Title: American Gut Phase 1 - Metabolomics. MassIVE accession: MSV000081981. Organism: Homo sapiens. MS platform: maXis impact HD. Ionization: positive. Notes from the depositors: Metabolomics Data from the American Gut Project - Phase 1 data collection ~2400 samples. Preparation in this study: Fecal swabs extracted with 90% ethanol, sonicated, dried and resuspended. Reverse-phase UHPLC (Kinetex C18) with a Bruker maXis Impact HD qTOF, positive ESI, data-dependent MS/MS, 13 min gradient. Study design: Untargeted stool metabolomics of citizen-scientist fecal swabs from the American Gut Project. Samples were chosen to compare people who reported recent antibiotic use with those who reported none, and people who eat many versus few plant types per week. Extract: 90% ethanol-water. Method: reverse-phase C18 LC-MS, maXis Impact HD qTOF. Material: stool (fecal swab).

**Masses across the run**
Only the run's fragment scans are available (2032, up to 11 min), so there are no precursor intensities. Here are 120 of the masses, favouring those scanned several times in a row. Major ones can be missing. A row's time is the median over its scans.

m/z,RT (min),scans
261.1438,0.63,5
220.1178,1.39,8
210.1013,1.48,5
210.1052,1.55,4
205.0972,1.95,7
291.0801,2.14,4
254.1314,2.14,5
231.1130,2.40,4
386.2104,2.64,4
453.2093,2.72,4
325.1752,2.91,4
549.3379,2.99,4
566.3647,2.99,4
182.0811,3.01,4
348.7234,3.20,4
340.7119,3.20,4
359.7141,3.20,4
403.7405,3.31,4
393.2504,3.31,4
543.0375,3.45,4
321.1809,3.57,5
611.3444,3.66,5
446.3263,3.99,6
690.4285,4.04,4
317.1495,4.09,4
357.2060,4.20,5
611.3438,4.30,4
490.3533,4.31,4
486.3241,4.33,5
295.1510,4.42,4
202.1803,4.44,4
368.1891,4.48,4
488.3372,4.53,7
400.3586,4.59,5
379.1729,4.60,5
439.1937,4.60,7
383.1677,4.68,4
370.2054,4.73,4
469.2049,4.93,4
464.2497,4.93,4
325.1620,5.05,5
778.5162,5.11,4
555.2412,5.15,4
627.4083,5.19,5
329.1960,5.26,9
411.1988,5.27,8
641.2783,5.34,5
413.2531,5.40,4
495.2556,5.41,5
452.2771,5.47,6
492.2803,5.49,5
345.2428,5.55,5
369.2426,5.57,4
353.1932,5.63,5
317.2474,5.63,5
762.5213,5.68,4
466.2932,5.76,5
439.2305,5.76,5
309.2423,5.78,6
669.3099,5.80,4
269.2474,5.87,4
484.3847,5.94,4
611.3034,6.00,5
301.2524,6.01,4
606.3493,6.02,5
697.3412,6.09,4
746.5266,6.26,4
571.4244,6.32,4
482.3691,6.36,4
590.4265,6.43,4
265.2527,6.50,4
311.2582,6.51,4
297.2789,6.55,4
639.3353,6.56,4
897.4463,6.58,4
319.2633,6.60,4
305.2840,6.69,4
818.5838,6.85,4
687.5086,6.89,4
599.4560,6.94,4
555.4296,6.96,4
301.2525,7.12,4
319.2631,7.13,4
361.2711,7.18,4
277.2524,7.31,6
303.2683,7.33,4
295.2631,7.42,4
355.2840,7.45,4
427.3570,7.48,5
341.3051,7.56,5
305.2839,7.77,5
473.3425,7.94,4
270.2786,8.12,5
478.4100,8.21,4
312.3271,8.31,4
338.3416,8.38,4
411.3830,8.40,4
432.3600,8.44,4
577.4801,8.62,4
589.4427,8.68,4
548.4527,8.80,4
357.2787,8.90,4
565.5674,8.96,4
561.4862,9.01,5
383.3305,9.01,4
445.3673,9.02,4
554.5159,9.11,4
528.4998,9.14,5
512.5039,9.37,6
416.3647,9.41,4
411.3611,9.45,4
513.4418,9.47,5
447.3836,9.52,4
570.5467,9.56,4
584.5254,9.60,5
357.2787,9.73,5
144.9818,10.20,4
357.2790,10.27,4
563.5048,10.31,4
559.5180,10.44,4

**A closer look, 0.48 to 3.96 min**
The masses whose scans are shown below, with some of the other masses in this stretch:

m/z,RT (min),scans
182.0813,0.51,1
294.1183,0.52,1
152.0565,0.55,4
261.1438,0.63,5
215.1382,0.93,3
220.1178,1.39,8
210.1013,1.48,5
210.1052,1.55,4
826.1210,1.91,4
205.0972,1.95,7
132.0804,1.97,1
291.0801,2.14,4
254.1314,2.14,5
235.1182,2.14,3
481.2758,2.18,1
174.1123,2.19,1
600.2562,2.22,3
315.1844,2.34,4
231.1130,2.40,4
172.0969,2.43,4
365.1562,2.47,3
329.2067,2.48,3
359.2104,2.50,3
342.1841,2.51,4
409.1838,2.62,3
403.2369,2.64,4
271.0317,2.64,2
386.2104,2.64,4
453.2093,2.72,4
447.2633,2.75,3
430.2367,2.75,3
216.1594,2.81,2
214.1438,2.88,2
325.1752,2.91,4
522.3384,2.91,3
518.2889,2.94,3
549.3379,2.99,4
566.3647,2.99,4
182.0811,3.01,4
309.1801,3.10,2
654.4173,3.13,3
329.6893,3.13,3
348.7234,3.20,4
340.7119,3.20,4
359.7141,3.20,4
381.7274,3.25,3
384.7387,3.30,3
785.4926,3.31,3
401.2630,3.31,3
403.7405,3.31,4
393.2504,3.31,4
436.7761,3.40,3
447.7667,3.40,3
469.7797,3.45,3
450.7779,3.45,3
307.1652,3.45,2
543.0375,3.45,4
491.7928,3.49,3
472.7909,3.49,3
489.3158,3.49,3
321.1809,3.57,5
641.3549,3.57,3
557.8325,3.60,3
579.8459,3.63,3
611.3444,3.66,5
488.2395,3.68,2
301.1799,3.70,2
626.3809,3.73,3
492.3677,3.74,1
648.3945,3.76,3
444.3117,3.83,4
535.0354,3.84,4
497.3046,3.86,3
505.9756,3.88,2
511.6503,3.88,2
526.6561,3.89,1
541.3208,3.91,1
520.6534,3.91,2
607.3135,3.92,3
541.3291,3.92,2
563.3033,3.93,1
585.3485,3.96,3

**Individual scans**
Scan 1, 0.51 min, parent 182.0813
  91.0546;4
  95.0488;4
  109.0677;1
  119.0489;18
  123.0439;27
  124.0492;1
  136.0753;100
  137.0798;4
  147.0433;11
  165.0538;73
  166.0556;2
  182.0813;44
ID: C9H11NO3, seen as [M+H]+. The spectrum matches Tyrosine, NC(Cc1ccc(O)cc1)C(=O)O (MSI level 2). (Carboxylic acids and derivatives).
Peaks:
- 182.0813 C9H12NO3+ (precursor)
- 165.0538 C9H9O3+ (NH3 lost)
- 147.0433 C9H7O2+ (H2O + NH3 lost)
- 136.0753 C8H10NO+ (CH2O2 lost)
- 123.0439 C7H7O2+ (C2H5NO lost)
- 119.0489 C8H7O+ (CH5NO2 lost)
- 95.0488 C6H7O+ (C3H5NO2 lost)
- 91.0546 C7H7+ (C2H5NO3 lost)

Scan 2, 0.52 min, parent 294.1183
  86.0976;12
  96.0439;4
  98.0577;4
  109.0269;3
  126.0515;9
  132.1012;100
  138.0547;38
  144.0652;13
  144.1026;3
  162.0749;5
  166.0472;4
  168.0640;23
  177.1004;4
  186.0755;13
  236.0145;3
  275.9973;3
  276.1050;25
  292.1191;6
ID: C11H20NO8+; most likely C11H19NO8 as [M+H]+. No structure assigned. Likely class: Organooxygen compounds.
Possible structures for C11H19NO8 [M+H]+ (probability):
- 25% N-Acetylmuramic Acid, CC(=O)NC1C(O)OC(CO)C(O)C1OC(C)C(=O)O
- 13% 2-Acetamido-4-O-(1-carboxyethyl)-2-deoxyglucose, CC(=O)NC1C(O)OC(CO)C(OC(C)C(=O)O)C1O
- 11% CC(=O)NC1C(O)OC(COC(=O)C(C)O)C(O)C1O
- 7% CC(=O)NC1C(O)OC(CO)C(O)C1OCCC(=O)O
- 6% CC(=O)NC1C(O)OC(CO)C(O)C1OC(=O)C(C)O
- 38% not listed
Peaks:
- 186.0755 C8H12NO4+
- 144.0652 C6H10NO3+
- 138.0547 C7H8NO2+
- 132.1012 C6H14NO2+

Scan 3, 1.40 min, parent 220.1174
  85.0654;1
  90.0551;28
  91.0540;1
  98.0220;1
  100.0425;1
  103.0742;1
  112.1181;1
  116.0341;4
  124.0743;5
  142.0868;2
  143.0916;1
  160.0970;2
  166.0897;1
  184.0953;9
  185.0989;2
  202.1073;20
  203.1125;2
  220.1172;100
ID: Putatively pantothenic acid (C9H17NO5, [M+H]+): CC(C)(CO)C(O)C(=O)NCCC(=O)O. Class: Organooxygen compounds.
Peaks:
- 220.1172 C9H18NO5+ (precursor)
- 202.1073 C9H16NO4+ (H2O lost)
- 160.0970 C7H14NO3+ (*CNC(=O)C(O)C(C)(C)CO)
- 142.0868 C7H12NO2+ (C2H6O3 lost)
- 116.0341 C4H6NO3+ (*C(=O)NCCC(=O)O)
- 90.0551 C3H8NO2+
- 85.0654 C5H9O+

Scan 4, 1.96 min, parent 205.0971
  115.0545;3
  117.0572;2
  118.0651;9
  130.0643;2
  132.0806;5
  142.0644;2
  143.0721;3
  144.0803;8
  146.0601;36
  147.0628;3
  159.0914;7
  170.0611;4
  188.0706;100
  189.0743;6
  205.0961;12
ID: Level 2: Tryptophan | C11H12N2O2 | [M+H]+ | NC(Cc1c[nH]c2ccccc12)C(=O)O The isomer O=C(O)CNCc1c[nH]c2ccccc12 fits about as well. Class: Organoheterocyclic compounds > Indoles and derivatives.
Peaks:
- 205.0961 C11H13N2O2+ (precursor)
- 188.0706 C11H10NO2+ (NH3 lost)
- 159.0914 C10H11N2+ (CH2O2 lost)
- 146.0601 C9H8NO+ (C2H5NO lost)
- 144.0803 C10H10N+ (CH3NO2 lost)
- 142.0644 C10H8N+ (CH5NO2 lost)
- 132.0806 C9H10N+ (C2H3NO2 lost)
- 130.0643 C9H8N+ (C2H5NO2 lost)
- 118.0651 C8H8N+ (C3H5NO2 lost)
- 115.0545 C9H7+ (C2H6N2O2 lost)

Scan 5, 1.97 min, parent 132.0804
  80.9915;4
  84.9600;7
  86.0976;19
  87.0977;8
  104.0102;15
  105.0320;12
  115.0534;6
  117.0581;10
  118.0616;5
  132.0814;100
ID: Best ion formula, uncertain: C9H10N+.

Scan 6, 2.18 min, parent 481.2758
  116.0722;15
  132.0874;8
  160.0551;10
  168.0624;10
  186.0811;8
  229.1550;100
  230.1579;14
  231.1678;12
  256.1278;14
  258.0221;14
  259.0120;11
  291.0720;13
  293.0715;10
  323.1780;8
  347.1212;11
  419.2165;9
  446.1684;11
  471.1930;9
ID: Formula: undetermined. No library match.

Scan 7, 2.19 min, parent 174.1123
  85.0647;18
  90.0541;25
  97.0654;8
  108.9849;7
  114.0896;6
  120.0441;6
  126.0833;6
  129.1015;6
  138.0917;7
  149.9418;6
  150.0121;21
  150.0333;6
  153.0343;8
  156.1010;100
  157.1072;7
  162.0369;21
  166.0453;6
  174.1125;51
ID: C8H16NO3+; most likely C8H15NO3 as [M+H]+. No structure assigned.
Possible structures for C8H15NO3 [M+H]+ (probability):
- 41% swainsonine, OC1CN2CCCC(O)C2C1O
- 4% 8-methyl-8-azabicyclo[3.2.1]octane-3,6,7-triol, CN1C2CC(O)CC1C(O)C2O
- 3% 1,2,3,5,6,7,8,8a-octahydroindolizine-1,7,8-triol, OC1CCN2CCC(O)C2C1O
- 52% not listed
Peaks:
- 174.1125 C8H16NO3+ (precursor)
- 156.1010 C8H14NO2+ (H2O lost)
- 138.0917 C8H12NO+ (2 H2O lost)
- 97.0654 C6H9O+ (C2H7NO2 lost)
- 90.0541 C3H8NO2+ (C5H8O lost)
- 85.0647 C5H9O+ (C3H7NO2 lost)

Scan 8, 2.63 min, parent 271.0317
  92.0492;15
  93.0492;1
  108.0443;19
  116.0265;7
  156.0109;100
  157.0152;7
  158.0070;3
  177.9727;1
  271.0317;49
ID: [M+H]+ of sulfamethizole (C9H10N4O2S2); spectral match. Cc1nnc(NS(=O)(=O)c2ccc(N)cc2)s1. (Benzene and substituted derivatives).
Peaks:
- 271.0317 C9H11N4O2S2+ (precursor)
- 156.0109 C6H6NO2S+ (*S(=O)(=O)c1ccc(N)cc1)
- 108.0443 C6H6NO+
- 92.0492 C6H6N+ (*c1ccc(N)cc1)

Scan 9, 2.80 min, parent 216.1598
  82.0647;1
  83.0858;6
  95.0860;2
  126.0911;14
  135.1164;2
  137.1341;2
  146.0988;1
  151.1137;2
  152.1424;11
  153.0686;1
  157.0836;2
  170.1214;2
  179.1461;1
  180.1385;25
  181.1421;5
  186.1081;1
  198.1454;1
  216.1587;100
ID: Composition C11H22NO3+; not identified further.
Peaks:
- 216.1587 C11H22NO3+ (precursor)
- 180.1385 C11H18NO+ (2 H2O lost)
- 152.1424 C10H18N+ (CH2O2 + H2O lost)
- 135.1164 C10H15+
- 126.0911 C7H12NO+ (C4H10O2 lost)
- 95.0860 C7H11+
- 83.0858 C6H11+
- 82.0647 C5H8N+

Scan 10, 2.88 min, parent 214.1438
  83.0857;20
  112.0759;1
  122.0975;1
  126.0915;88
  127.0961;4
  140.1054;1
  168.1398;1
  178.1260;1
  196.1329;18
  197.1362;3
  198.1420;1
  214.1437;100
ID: Composition C11H20NO3+; not identified further.
Peaks:
- 214.1437 C11H20NO3+ (precursor)
- 196.1329 C11H18NO2+ (H2O lost)
- 126.0915 C7H12NO+ (C4H8O2 lost)
- 83.0857 C6H11+

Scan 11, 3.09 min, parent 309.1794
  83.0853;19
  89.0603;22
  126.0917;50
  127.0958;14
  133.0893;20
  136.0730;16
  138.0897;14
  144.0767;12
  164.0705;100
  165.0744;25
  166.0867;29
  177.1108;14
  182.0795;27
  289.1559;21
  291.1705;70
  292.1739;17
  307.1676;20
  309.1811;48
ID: Composition C16H25N2O4+; not identified further.
Peaks:
- 309.1811 C16H25N2O4+ (precursor)
- 291.1705 C16H23N2O3+ (H2O lost)
- 166.0867 C9H12NO2+
- 164.0705 C9H10NO2+
- 133.0893 C9H11N+•
- 126.0917 C7H12NO+
- 83.0853 C6H11+

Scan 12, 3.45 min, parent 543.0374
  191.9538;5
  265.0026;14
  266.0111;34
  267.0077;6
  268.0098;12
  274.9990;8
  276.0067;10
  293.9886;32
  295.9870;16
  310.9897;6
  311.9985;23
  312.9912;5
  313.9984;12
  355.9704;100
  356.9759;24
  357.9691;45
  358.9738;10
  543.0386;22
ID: Candidate ion formulas, none certain: C20H19N2O12S2+, score 0.10. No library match.

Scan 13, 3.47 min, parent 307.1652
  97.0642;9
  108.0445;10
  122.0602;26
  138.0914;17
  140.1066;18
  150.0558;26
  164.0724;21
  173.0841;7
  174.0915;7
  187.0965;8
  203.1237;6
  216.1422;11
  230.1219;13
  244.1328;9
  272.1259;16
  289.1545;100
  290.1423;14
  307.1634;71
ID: C16H23N2O4+; most likely C16H22N2O4 as [M+H]+. No structure assigned.
Peaks:
- 307.1634 C16H23N2O4+ (precursor)
- 289.1545 C16H21N2O3+ (H2O lost)
- 244.1328 C15H18NO2+ (CH5NO2 lost)
- 187.0965 C9H15O4+
- 174.0915 C11H12NO+
- 150.0558 C8H8NO2+
- 140.1066 C8H14NO+
- 138.0914 C8H12NO+
- 122.0602 C7H8NO+
- 108.0445 C6H6NO+
- 97.0642 C6H9O+

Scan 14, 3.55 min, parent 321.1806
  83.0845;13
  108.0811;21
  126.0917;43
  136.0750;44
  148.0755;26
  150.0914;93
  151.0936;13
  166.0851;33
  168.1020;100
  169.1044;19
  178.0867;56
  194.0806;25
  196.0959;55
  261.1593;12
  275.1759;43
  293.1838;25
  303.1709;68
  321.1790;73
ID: Composition C17H25N2O4+; not identified further.
Peaks:
- 321.1790 C17H25N2O4+ (precursor)
- 303.1709 C17H23N2O3+ (H2O lost)
- 275.1759 C16H23N2O2+ (CH2O2 lost)
- 261.1593 C15H21N2O2+ (C2H4O2 lost)
- 196.0959 C10H14NO3+
- 194.0806 C10H12NO3+
- 178.0867 C10H12NO2+
- 168.1020 C9H14NO2+
- 150.0914 C9H12NO+
- 148.0755 C9H10NO+
- 136.0750 C8H10NO+
- 126.0917 C7H12NO+
- 108.0811 C7H10N+
- 83.0845 C6H11+

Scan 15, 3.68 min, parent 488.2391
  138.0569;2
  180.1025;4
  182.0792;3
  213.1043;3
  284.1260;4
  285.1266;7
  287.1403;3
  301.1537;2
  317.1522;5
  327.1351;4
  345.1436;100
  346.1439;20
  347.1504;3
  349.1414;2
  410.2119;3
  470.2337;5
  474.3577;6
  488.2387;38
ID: Composition C25H34N3O7+; not identified further.
Peaks:
- 488.2387 C25H34N3O7+ (precursor)
- 346.1439 C22H20NO3+
- 345.1436 C18H21N2O5+
- 317.1522 C22H21O2+
- 180.1025 C10H14NO2+

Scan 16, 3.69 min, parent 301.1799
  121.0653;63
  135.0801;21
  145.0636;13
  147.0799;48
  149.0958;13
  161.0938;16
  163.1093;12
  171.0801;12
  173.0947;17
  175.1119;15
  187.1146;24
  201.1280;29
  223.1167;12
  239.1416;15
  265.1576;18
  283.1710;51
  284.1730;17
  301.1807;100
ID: C19H25O3+; most likely C19H24O3 as [M+H]+. No structure assigned. Likely class: Steroids and steroid derivatives.
Possible structures for C19H24O3 [M+H]+ (probability):
- 14% CC12C=CC(=O)C=C1CCC1C2C(O)CC2(C)C(=O)CCC12
- 4% CC12C=CC(=O)CC1=CC(O)C1C2CCC2(C)C(=O)CCC12
- 3% CC12C=CC(=O)C=C1CCC1C2CC(O)C2(C)C(=O)CCC12
- 3% 14-Hydroxyandrosta-1,4-diene-3,17-dione, CC12C=CC(=O)C=C1CCC1C2CCC2(C)C(=O)CCC12O
- 76% not listed
Peaks:
- 301.1807 C19H25O3+ (precursor)
- 265.1576 C19H21O+ (2 H2O lost)
- 239.1416 C17H19O+ (C2H6O2 lost)
- 201.1280 C14H17O+
- 175.1119 C12H15O+
- 171.0801 C12H11O+
- 149.0958 C10H13O+
- 147.0799 C10H11O+
- 135.0801 C9H11O+
- 121.0653 C8H9O+

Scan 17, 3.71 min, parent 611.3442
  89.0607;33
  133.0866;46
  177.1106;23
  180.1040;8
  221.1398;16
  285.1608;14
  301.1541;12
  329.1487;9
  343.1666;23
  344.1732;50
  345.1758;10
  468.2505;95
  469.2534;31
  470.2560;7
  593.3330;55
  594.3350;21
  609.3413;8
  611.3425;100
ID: C33H47N4O7+; most likely C33H46N4O7 as [M+H]+. No structure assigned. Likely class: Tetrapyrroles and derivatives.
Peaks:
- 611.3425 C33H47N4O7+ (precursor)
- 593.3330 C33H45N4O6+ (H2O lost)
- 344.1732 C19H24N2O4+•
- 343.1666 C19H23N2O4+
- 329.1487 C18H21N2O4+
- 301.1541 C17H21N2O3+
- 285.1608 C17H21N2O2+

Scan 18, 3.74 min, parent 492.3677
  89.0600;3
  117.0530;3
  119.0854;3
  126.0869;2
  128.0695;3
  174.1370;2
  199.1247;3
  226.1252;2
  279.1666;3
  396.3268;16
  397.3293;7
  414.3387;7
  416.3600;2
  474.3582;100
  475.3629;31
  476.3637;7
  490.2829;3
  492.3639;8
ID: C29H50NO5+; most likely C29H49NO5 as [M+H]+. No structure assigned. Likely class: Steroids and steroid derivatives.
Peaks:
- 492.3639 C29H50NO5+ (precursor)
- 474.3582 C29H48NO4+ (H2O lost)
- 414.3387 C27H44NO2+ (C2H6O3 lost)
- 396.3268 C27H42NO+

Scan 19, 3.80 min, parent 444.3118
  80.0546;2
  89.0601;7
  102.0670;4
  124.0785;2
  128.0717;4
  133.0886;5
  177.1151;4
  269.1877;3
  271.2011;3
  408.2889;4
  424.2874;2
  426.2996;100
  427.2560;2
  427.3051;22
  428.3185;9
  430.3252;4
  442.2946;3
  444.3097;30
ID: C27H42NO4+; most likely C27H41NO4 as [M+H]+. No structure assigned.
Peaks:
- 444.3097 C27H42NO4+ (precursor)
- 426.2996 C27H40NO3+ (H2O lost)

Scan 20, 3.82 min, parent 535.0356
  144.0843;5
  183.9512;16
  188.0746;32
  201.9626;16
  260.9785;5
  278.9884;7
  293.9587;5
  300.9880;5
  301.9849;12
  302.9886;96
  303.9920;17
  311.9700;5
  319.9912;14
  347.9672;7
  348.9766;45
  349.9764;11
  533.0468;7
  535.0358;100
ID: Candidate ion formulas, none certain: C14H21N2O16P2+, score 0.15. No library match.

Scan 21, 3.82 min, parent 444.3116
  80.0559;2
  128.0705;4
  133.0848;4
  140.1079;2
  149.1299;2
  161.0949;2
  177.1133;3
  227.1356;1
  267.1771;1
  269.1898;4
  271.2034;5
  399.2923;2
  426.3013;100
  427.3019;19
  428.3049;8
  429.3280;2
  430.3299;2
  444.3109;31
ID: C27H42NO4+; most likely C27H41NO4 as [M+H]+. No structure assigned. A better scan would help confirm this.
Peaks:
- 444.3109 C27H42NO4+ (precursor)
- 426.3013 C27H40NO3+ (H2O lost)
- 128.0705 C6H10NO2+

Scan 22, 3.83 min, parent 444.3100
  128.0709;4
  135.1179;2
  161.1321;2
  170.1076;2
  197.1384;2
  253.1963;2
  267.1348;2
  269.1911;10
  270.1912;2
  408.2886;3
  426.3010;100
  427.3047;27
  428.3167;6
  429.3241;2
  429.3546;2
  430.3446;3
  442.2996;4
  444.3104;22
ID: C27H42NO4+; most likely C27H41NO4 as [M+H]+. No structure assigned.
Peaks:
- 444.3104 C27H42NO4+ (precursor)
- 426.3010 C27H40NO3+ (H2O lost)
- 269.1911 C19H25O+
- 128.0709 C6H10NO2+

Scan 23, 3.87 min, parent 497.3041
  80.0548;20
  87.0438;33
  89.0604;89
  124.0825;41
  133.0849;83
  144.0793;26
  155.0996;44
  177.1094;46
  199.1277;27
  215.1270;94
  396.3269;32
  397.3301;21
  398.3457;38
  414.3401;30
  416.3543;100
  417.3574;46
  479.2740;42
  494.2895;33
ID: Low-mass fragments fit 89.0604 C4H9O2+, 87.0438 C4H7O2+. Commonly read as 89.0604 (polyethylene glycol unit), though other structures fit. Formula: undetermined. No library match.

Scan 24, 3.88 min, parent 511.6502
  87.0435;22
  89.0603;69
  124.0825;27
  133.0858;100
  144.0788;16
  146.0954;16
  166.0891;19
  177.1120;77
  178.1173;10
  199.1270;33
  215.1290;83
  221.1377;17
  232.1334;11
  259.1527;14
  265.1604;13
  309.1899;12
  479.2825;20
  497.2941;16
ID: Low-mass fragments fit 89.0603 C4H9O2+, 87.0435 C4H7O2+. Commonly read as 89.0603 (polyethylene glycol unit), though other structures fit. Formula: undetermined. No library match.

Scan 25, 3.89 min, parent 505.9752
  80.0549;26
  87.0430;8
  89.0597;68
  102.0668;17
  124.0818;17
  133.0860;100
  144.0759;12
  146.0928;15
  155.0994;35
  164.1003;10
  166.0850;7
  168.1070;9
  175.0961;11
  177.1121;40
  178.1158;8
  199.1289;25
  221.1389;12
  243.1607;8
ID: Low-mass fragments fit 144.0759 C5H10N3O2+, 89.0597 C4H9O2+, 87.0430 C4H7O2+. Commonly read as 89.0597 (polyethylene glycol unit), though other structures fit. Formula: undetermined. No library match.

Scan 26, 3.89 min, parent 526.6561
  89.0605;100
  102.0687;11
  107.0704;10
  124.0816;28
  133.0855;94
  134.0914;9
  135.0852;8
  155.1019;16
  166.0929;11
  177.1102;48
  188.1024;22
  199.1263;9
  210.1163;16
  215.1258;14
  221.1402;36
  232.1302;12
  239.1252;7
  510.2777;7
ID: Low-mass fragments fit 107.0704 C4H11O3+, 89.0605 C4H9O2+. Commonly read as 89.0605 (polyethylene glycol unit), though other structures fit. Formula: undetermined. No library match.

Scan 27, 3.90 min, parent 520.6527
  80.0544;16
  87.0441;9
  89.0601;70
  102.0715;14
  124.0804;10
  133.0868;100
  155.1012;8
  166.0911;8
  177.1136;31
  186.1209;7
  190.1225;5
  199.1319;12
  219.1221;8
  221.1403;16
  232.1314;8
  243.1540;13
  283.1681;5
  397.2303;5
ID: Low-mass fragments fit 133.0868 C6H13O3+, 89.0601 C4H9O2+, 87.0441 C4H7O2+. Commonly read as 133.0868 (polyethylene glycol unit), 89.0601 (polyethylene glycol unit), though other structures fit. Formula: undetermined. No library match.

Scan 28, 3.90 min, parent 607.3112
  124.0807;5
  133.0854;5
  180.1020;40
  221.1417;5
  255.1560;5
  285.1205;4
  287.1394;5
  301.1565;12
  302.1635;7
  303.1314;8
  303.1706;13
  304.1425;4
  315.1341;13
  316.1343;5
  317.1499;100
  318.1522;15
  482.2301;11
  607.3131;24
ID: C33H43N4O7+; most likely C33H42N4O7 as [M+H]+. No structure assigned. Likely class: Tetrapyrroles and derivatives.
Possible structures for C33H42N4O7 [M+H]+ (probability):
- 8% C=CC1=C(C)C(Cc2[nH]c(Cc3[nH]c(C=C4NC(=O)C(C)C4CC)c(C)c3CCC(=O)O)c(CC(O)C(=O)O)c2C)NC1=O
- 4% C=CC1=C(C)C(Cc2[nH]c(Cc3[nH]c(C=C4NC(=O)C(C)C4CCO)c(C)c3CCC(=O)O)c(CCC(=O)O)c2C)NC1=O
- 4% C=CC1=C(C)C(Cc2[nH]c(Cc3[nH]c(C=C4NC(=O)C(C)C4C(C)O)c(C)c3CCC(=O)O)c(CCC(=O)O)c2C)NC1=O
- 3% CC=C1C(=O)NC(Cc2[nH]c(Cc3[nH]c(C=C4NC(=O)C(C)C4CC)c(C)c3CCC(=O)O)c(CCC(=O)O)c2C)C1=CO
- 81% not listed
Peaks:
- 607.3131 C33H43N4O7+ (precursor)
- 317.1499 C17H21N2O4+
- 316.1343 C21H18NO2+
- 315.1341 C17H19N2O4+
- 304.1425 C19H18N3O+
- 303.1706 C17H23N2O3+
- 302.1635 C20H20N3+
- 301.1565 C20H19N3+•
- 287.1394 C16H19N2O3+
- 255.1560 C9H23N2O6+
- 180.1020 C10H14NO2+

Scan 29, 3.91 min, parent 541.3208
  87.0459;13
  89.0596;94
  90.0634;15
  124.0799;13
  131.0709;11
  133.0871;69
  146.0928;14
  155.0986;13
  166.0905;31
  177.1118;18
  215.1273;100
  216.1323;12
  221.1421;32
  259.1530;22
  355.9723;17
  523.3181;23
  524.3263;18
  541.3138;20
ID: Composition C25H49O12+; not identified further. A better scan would help confirm this.

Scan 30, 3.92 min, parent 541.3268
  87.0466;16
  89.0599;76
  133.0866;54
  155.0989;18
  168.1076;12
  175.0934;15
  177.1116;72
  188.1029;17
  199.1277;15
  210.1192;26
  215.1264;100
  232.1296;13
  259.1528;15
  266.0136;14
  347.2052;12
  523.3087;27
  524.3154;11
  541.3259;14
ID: Low-mass fragments fit 133.0866 C6H13O3+, 89.0599 C4H9O2+. Commonly read as 133.0866 (polyethylene glycol unit), 89.0599 (polyethylene glycol unit), though other structures fit. Formula: undetermined. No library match.

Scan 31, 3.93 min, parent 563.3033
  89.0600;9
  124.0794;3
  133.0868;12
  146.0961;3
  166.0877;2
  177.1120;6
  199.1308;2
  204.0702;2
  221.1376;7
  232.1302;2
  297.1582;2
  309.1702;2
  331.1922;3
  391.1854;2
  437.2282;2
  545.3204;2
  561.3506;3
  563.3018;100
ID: Composition C25H48NaO12+; not identified further. This ion alone may not settle the call.

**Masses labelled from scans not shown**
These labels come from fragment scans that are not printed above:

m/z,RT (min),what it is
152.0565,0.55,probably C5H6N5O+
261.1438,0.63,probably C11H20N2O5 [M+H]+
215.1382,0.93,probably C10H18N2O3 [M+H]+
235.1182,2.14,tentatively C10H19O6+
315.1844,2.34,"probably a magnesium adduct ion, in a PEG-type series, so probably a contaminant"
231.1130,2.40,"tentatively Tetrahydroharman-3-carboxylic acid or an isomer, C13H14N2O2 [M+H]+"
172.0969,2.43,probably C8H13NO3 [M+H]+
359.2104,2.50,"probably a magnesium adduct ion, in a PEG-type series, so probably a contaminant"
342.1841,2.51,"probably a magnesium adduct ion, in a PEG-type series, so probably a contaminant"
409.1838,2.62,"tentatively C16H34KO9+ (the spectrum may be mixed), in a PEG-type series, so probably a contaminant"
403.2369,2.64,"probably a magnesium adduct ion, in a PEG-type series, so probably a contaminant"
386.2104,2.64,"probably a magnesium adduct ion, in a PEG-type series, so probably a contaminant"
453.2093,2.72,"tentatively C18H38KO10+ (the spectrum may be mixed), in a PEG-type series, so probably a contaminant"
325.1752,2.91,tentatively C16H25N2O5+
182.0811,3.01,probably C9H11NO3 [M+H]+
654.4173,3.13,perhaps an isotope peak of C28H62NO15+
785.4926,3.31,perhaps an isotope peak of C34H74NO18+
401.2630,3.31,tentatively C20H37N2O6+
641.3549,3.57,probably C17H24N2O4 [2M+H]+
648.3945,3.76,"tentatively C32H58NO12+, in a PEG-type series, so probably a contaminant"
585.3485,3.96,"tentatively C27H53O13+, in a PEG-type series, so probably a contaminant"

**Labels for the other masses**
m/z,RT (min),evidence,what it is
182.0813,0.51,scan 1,"putatively Tyrosine, C9H11NO3 [M+H]+"
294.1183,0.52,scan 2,probably C11H19NO8 [M+H]+
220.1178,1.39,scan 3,"putatively pantothenic acid, C9H17NO5 [M+H]+"
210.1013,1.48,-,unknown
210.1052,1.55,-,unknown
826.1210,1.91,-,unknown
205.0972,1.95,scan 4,"putatively Tryptophan or an isomer, C11H12N2O2 [M+H]+"
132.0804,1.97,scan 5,tentatively C9H10N+
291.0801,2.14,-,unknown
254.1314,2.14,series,"likely an ethoxylated polymer, in a series with steps of C2H4O"
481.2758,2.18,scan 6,unknown
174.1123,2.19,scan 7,probably C8H15NO3 [M+H]+
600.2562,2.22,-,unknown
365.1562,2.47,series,"likely an ethoxylated polymer, in a series with steps of C2H4O"
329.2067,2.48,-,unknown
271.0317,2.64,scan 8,"putatively sulfamethizole, C9H10N4O2S2 [M+H]+, often an added standard"
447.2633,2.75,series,"likely an ethoxylated polymer, in a series with steps of C2H4O"
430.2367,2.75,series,"likely an ethoxylated polymer, in a series with steps of C2H4O"
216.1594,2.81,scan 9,C11H22NO3+
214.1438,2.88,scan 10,C11H20NO3+
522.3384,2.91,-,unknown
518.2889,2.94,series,"likely an ethoxylated polymer, in a series with steps of C2H4O"
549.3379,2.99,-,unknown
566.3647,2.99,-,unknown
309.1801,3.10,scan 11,C16H25N2O4+
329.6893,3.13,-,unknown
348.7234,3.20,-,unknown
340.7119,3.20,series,"likely an ethoxylated polymer, in a series with steps of C2H4O"
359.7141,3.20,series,"likely an ethoxylated polymer, in a series with steps of C2H4O"
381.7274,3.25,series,"likely an ethoxylated polymer, in a series with steps of C2H4O"
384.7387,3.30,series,"likely an ethoxylated polymer, in a series with steps of C2H4O"
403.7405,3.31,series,"likely an ethoxylated polymer, in a series with steps of C2H4O"
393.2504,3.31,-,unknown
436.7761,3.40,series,"likely an ethoxylated polymer, in a series with steps of C2H4O"
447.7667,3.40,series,"likely an ethoxylated polymer, in a series with steps of C2H4O"
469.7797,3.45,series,"likely an ethoxylated polymer, in a series with steps of C2H4O"
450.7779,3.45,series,"likely an ethoxylated polymer, in a series with steps of C2H4O"
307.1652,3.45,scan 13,probably C16H22N2O4 [M+H]+
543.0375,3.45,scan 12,unknown
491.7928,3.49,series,"likely an ethoxylated polymer, in a series with steps of C2H4O"
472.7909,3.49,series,"likely an ethoxylated polymer, in a series with steps of C2H4O"
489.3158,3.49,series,"likely an ethoxylated polymer, in a series with steps of C2H4O"
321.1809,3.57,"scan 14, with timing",probably [M+H]+ of the molecule that gives 641.3549 (C17H24N2O4)
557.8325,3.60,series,"likely an ethoxylated polymer, in a series with steps of C2H4O"
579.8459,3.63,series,"likely an ethoxylated polymer, in a series with steps of C2H4O"
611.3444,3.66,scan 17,probably C33H46N4O7 [M+H]+
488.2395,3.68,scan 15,C25H34N3O7+
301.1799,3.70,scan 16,probably C19H24O3 [M+H]+
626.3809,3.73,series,"likely an ethoxylated polymer, in a series with steps of C2H4O"
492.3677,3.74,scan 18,probably C29H49NO5 [M+H]+
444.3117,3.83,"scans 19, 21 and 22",probably C27H41NO4 [M+H]+
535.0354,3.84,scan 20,unknown
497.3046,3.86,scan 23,unknown
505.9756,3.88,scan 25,unknown
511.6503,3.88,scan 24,unknown
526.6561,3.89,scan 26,unknown
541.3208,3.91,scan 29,"probably C25H49O12+, in a PEG-type series, so probably a contaminant"
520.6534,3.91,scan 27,unknown
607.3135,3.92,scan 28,probably C33H42N4O7 [M+H]+
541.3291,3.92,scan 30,unknown
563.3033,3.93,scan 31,probably C25H48NaO12+

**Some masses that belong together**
- At 3.57 min, 2 masses probably come from one molecule, C17H24N2O4: 641.3549 [2M+H]+ and 321.1809 [M+H]+.